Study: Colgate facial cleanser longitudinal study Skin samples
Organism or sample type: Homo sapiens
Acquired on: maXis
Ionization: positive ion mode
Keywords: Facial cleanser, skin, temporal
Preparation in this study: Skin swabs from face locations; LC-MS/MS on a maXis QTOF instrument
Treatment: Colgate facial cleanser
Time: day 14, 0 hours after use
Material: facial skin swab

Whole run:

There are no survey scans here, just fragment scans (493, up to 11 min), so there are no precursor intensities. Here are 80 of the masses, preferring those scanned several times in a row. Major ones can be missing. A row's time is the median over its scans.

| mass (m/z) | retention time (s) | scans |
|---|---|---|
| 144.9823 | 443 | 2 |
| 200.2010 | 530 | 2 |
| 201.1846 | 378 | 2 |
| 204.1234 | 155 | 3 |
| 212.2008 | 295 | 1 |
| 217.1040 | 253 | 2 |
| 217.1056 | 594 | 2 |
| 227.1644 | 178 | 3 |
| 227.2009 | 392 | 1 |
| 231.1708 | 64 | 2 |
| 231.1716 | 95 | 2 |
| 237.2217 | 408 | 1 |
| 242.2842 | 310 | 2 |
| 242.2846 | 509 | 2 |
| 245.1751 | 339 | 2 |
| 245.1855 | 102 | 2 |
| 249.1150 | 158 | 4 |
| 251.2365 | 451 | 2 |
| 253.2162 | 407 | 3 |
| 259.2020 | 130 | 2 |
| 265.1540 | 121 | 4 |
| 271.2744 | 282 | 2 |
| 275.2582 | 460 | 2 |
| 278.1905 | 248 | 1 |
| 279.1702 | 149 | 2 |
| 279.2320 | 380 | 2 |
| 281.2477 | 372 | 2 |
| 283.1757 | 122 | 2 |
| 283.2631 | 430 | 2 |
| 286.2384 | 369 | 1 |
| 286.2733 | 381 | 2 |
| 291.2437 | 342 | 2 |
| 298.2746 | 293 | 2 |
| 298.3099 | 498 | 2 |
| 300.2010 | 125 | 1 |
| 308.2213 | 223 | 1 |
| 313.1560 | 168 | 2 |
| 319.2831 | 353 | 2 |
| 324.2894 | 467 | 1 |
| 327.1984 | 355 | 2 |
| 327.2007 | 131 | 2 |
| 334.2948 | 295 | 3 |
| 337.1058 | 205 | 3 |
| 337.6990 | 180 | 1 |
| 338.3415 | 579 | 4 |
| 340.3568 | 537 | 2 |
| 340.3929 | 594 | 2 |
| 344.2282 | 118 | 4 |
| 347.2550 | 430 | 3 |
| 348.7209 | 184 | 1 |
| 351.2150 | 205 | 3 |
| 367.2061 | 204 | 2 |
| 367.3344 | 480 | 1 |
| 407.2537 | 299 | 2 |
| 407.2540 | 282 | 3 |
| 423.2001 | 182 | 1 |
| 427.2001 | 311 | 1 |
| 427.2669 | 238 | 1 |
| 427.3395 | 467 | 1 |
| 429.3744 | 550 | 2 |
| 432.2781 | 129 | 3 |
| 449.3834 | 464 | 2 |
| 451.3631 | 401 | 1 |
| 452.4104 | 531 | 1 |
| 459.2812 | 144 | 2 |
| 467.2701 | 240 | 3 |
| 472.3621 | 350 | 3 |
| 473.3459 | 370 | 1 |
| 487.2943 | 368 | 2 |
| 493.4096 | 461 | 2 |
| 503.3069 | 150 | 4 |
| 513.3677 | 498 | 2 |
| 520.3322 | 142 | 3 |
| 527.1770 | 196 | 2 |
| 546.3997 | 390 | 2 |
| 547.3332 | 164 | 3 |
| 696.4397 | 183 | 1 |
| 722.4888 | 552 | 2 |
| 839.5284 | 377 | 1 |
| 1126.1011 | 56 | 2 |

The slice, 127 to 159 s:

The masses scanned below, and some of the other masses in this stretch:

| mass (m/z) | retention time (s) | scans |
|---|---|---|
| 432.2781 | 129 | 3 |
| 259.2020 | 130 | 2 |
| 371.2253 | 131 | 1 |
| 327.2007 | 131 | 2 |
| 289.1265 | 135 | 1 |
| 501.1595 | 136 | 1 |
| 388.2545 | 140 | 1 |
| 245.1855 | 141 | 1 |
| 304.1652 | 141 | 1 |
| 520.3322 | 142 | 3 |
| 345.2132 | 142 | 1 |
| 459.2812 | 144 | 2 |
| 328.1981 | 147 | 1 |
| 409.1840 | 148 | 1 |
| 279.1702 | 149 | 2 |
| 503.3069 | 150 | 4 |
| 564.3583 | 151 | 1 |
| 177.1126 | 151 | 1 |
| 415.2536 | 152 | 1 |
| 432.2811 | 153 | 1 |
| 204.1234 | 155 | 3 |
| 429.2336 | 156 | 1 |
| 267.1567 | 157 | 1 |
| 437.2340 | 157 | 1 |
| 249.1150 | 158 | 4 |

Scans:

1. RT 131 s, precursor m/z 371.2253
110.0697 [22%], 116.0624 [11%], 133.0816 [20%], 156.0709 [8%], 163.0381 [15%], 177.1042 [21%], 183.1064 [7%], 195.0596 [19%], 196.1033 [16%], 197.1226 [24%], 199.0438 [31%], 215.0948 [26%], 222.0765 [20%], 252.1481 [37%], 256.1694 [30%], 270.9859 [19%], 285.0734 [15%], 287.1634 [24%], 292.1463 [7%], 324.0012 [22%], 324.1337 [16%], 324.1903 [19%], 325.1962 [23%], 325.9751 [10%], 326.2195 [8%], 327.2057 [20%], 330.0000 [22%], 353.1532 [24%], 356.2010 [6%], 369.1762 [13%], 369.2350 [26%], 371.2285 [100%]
The ion is C16H35O9+. A better scan would help confirm this. Some main peaks are unassigned, so the spectrum may be mixed.

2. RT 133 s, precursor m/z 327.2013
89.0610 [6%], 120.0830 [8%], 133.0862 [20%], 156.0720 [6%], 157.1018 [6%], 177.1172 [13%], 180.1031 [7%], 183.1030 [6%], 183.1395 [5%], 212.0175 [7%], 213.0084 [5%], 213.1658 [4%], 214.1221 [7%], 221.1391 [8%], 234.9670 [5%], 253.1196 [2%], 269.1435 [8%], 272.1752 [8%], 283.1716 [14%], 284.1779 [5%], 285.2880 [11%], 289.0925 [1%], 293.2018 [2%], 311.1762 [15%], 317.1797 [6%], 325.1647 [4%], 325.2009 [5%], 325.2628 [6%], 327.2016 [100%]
[M+H]+ of C14H30O8; best candidate, uncertain: heptaethylene glycol, OCCOCCOCCOCCOCCOCCOCCO.

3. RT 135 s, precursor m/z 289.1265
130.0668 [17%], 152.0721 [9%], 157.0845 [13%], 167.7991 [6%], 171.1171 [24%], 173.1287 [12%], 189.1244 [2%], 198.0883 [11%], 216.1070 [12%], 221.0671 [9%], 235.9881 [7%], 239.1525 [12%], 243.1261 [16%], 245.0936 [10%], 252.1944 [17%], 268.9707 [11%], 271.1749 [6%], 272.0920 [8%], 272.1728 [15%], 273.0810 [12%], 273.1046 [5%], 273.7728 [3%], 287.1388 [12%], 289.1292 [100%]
Mass differences fit C5H8O4 to 157.0845. Small ions: 171.1171 C13H15+. No confident formula. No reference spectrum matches.

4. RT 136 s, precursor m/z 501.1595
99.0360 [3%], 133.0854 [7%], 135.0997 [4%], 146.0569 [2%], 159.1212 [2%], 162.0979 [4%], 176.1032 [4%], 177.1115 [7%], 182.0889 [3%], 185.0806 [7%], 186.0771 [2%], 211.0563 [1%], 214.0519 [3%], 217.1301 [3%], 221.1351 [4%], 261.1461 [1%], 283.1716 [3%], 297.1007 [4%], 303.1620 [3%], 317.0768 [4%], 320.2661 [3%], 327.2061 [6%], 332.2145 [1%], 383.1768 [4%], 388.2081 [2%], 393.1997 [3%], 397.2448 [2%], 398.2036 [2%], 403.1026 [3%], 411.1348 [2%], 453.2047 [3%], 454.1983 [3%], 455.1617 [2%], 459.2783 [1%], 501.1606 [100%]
Tentative composition C20H30NaO13+. A better scan would help confirm this.

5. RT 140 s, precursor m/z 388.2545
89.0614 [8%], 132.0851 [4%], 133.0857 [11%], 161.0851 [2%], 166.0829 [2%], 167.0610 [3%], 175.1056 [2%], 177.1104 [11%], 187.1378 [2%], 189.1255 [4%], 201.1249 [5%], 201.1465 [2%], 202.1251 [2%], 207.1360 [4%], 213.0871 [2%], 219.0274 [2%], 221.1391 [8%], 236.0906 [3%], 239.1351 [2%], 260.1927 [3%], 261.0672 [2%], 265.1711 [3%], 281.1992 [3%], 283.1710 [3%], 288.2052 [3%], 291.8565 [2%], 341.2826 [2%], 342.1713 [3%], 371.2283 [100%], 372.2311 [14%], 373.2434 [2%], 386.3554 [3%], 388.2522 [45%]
[M+NH4]+ of C16H34O9, probably Octaethylene glycol, OCCOCCOCCOCCOCCOCCOCCOCCO. Likely class: Organooxygen compounds. A better scan would help confirm this.
Assigned peaks: m/z 133.0857 C6H13O3+ from *CCOCCOCCO; m/z 177.1104 C8H17O4+ from *CCOCCOCCOCCO; m/z 371.2283 C16H35O9+; m/z 388.2522 C16H38NO9+ (precursor)
Structure candidates for C16H34O9 [M+NH4]+, most likely first: Octaethylene glycol, OCCOCCOCCOCCOCCOCCOCCOCCO: 0.85; none of these: 0.15

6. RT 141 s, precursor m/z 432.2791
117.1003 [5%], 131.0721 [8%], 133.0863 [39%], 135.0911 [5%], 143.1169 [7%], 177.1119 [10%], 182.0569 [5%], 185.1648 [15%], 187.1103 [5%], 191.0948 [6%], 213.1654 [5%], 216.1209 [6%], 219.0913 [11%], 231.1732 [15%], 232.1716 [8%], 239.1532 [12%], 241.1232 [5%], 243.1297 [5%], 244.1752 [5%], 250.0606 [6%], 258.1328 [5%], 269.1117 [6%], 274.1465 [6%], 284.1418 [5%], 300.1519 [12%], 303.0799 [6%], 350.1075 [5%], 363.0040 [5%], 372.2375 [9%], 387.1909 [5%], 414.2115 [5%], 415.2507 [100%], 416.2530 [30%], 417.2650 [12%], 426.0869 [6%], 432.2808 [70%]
Tentative composition C18H42NO10+. Another ion of the same compound would help confirm this.
Assigned peaks: m/z 133.0863 C6H13O3+; m/z 177.1119 C8H17O4+; m/z 187.1103 C13H15O+; m/z 216.1209 C10H18NO4+; m/z 231.1732 C16H23O+; m/z 415.2507 C18H39O10+; m/z 432.2808 C18H42NO10+ (precursor)

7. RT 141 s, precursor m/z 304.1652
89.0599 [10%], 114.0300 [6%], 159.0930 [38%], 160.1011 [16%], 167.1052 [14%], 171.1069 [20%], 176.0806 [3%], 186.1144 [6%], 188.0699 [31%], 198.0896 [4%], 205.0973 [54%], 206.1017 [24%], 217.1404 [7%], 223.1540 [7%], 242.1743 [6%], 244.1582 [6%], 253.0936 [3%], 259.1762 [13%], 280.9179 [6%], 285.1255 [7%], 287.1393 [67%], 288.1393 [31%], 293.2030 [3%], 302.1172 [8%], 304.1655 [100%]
C16H22N3O3+; most likely C16H21N3O3 as [M+H]+. No structure assigned.
Assigned peaks: m/z 114.0300 C3H4N3O2+; m/z 176.0806 C9H10N3O+; m/z 188.0699 C11H10NO2+; m/z 198.0896 C13H12NO+; m/z 205.0973 C11H13N2O2+; m/z 287.1393 C16H19N2O3+; m/z 304.1655 C16H22N3O3+ (precursor)
Structure candidates for C16H21N3O3 [M+H]+, most likely first: Val-trp, CC(C)C(N)C(=O)NC(Cc1c[nH]c2ccccc12)C(=O)O: 0.12; 2-(2-aminopentanoylamino)-3-(1H-indol-3-yl)propanoic acid, CCCC(N)C(=O)NC(Cc1c[nH]c2ccccc12)C(=O)O: 0.07; none of these: 0.81

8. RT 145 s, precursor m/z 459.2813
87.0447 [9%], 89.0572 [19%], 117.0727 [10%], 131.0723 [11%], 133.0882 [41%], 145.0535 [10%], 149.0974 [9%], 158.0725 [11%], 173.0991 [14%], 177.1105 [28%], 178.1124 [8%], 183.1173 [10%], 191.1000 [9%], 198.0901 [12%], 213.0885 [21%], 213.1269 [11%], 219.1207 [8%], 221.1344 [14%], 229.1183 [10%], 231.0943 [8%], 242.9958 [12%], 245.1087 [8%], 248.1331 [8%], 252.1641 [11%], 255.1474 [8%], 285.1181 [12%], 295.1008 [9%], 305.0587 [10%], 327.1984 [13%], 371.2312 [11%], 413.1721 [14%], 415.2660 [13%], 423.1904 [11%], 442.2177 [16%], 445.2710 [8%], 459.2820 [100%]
Tentative composition C20H43O11+.

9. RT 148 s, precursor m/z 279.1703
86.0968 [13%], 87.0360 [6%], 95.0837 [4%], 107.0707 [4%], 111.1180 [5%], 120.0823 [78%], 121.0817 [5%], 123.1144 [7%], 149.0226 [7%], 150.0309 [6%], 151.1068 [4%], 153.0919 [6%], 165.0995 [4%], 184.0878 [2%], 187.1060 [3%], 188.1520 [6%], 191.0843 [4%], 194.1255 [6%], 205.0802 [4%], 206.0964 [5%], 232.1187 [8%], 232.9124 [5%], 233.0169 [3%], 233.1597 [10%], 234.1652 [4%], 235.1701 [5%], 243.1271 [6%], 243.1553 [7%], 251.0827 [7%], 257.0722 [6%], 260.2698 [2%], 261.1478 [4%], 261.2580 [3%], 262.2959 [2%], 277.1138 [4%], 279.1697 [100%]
C15H23N2O3+; most likely C15H22N2O3 as [M+H]+. No structure assigned.

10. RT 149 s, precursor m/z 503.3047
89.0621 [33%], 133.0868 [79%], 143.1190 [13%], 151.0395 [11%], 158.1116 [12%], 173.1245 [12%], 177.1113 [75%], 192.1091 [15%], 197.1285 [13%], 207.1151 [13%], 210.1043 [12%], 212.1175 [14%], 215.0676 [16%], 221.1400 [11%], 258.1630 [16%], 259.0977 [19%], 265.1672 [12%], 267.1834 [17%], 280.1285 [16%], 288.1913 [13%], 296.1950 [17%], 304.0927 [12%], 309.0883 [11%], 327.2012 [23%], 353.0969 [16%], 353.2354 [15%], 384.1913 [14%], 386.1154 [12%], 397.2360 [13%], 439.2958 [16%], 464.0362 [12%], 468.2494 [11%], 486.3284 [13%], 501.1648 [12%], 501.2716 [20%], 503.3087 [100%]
[M+H]+ of C22H46O12, probably undecaethylene glycol, OCCOCCOCCOCCOCCOCCOCCOCCOCCOCCOCCO.

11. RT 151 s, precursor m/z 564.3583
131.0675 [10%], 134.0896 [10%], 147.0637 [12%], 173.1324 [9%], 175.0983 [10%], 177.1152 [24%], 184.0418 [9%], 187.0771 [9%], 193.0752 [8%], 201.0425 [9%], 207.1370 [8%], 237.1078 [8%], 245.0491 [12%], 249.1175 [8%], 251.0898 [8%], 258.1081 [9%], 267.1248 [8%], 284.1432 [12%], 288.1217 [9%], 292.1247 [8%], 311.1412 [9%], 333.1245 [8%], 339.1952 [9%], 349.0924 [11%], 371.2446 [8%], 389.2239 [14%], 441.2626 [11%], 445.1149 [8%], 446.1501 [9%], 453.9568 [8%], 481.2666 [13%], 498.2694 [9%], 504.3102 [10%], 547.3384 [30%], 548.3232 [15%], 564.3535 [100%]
Tentative composition C24H54NO13+. A better scan would help confirm this.

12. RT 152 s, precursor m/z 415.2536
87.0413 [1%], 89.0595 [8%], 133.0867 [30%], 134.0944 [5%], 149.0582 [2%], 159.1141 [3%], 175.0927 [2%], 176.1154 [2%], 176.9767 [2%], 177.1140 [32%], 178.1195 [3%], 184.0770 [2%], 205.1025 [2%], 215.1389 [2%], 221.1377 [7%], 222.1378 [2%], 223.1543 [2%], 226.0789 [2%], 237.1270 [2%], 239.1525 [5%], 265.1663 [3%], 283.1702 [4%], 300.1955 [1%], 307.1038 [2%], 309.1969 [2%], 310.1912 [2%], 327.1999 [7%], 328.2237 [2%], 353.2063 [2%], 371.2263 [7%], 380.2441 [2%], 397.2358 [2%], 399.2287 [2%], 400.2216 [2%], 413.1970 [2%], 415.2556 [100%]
[M+H]+ of C18H38O10, probably Nonaethylene glycol, OCCOCCOCCOCCOCCOCCOCCOCCOCCO.
Assigned peaks: m/z 89.0595 C4H9O2+ from *CCOCCO; m/z 133.0867 C6H13O3+ from *CCOCCOCCO; m/z 149.0582 C9H9O2+; m/z 205.1025 C16H13+; m/z 221.1377 C10H21O5+ from *CCOCCOCCOCCOCCO; m/z 223.1543 C10H23O5+ from *CCOCCOCCOCCOCCO; m/z 265.1663 C12H25O6+ from *CCOCCOCCOCCOCCOCCO; m/z 327.1999 C14H31O8+ from *OCCOCCOCCOCCOCCOCCOCCO; m/z 371.2263 C16H35O9+; m/z 415.2556 C18H39O10+ (precursor)
Structure candidates for C18H38O10 [M+H]+, most likely first: Nonaethylene glycol, OCCOCCOCCOCCOCCOCCOCCOCCOCCO: 0.80; none of these: 0.20

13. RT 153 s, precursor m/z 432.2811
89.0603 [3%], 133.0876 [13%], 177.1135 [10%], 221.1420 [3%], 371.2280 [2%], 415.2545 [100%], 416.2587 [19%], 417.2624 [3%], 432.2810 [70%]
Appears at about the same time as scan 12, and together they fit one molecule, C18H38O10, as [M+H]+ there and [M+NH4]+ here. [M+NH4]+ of C18H38O10, probably Nonaethylene glycol, OCCOCCOCCOCCOCCOCCOCCOCCOCCO. Likely class: Organooxygen compounds.
Assigned peaks: m/z 415.2545 C18H39O10+; m/z 432.2810 C18H42NO10+ (precursor)
Structure candidates for C18H38O10 [M+NH4]+, most likely first: Nonaethylene glycol, OCCOCCOCCOCCOCCOCCOCCOCCOCCO: 0.87; none of these: 0.13

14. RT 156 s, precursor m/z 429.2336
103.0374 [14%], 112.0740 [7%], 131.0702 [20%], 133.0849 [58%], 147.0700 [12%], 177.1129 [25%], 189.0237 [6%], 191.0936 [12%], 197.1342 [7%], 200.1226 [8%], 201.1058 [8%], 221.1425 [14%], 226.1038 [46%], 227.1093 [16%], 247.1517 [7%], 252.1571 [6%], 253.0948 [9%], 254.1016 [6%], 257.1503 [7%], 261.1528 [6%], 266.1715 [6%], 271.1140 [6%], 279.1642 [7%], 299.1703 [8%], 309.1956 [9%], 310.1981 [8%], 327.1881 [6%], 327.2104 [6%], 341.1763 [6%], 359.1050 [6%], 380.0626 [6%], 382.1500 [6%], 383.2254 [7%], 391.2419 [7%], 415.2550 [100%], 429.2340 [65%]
Tentative composition C18H37O11+. A better scan would help confirm this.

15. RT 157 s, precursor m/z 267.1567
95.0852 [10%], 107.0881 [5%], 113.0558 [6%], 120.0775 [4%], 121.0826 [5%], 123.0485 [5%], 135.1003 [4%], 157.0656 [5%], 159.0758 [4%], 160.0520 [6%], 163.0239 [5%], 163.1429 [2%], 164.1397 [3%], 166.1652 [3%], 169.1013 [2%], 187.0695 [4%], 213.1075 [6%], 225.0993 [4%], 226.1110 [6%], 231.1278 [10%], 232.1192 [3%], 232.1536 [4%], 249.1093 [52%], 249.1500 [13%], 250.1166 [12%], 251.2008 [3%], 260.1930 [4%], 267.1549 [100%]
Small ions: 135.1003 C6H15O3+, 95.0852 C7H11+. No confident formula. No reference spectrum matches.

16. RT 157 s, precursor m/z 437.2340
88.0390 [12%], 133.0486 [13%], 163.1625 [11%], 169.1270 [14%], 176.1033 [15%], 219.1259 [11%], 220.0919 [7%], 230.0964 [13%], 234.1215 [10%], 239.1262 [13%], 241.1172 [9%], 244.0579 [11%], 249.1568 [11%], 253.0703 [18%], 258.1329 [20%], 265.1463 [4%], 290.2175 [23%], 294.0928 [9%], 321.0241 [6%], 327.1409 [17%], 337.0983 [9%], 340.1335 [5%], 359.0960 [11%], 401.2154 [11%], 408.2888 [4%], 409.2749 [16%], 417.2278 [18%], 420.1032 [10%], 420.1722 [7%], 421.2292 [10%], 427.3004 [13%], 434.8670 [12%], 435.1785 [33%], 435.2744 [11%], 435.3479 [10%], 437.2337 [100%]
The ion is C18H38NaO10+. Another ion of the same compound would help confirm this.

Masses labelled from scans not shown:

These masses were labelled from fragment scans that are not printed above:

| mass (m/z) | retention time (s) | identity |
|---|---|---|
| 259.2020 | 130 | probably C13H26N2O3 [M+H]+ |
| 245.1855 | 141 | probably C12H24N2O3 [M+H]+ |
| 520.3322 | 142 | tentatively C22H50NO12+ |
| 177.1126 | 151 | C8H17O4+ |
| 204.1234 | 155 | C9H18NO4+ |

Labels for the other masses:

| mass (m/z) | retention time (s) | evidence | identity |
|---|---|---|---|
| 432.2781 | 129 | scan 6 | tentatively C18H42NO10+ |
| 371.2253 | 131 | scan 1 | probably C16H35O9+ (the spectrum may be mixed), in a PEG-type series, so probably a contaminant |
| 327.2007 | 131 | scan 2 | tentatively heptaethylene glycol, C14H30O8 [M+H]+, usually a lab contaminant |
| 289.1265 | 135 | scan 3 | unknown |
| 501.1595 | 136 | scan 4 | tentatively C20H30NaO13+ |
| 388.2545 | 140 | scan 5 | likely Octaethylene glycol, C16H34O9 [M+NH4]+, usually a lab contaminant |
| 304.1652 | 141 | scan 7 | probably C16H21N3O3 [M+H]+ |
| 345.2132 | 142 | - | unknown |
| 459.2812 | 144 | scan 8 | tentatively C20H43O11+, in a PEG-type series, so probably a contaminant |
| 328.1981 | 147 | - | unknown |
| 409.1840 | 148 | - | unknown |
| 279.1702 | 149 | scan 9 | probably C15H22N2O3 [M+H]+ |
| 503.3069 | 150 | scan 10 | likely undecaethylene glycol, C22H46O12 [M+H]+, usually a lab contaminant |
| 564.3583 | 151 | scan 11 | tentatively C24H54NO13+ |
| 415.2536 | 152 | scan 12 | likely Nonaethylene glycol, C18H38O10 [M+H]+, usually a lab contaminant |
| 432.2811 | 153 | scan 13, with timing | probably [M+NH4]+ of the molecule that gives 415.2536 (likely Nonaethylene glycol), usually a lab contaminant |
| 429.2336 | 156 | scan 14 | tentatively C18H37O11+ |
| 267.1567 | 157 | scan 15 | unknown |
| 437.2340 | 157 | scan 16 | probably C18H38NaO10+ |
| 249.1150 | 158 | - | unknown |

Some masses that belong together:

- At 152 s, 2 masses probably come from one molecule, likely Nonaethylene glycol (C18H38O10), usually a lab contaminant: 415.2536 [M+H]+ and 432.2811 [M+NH4]+.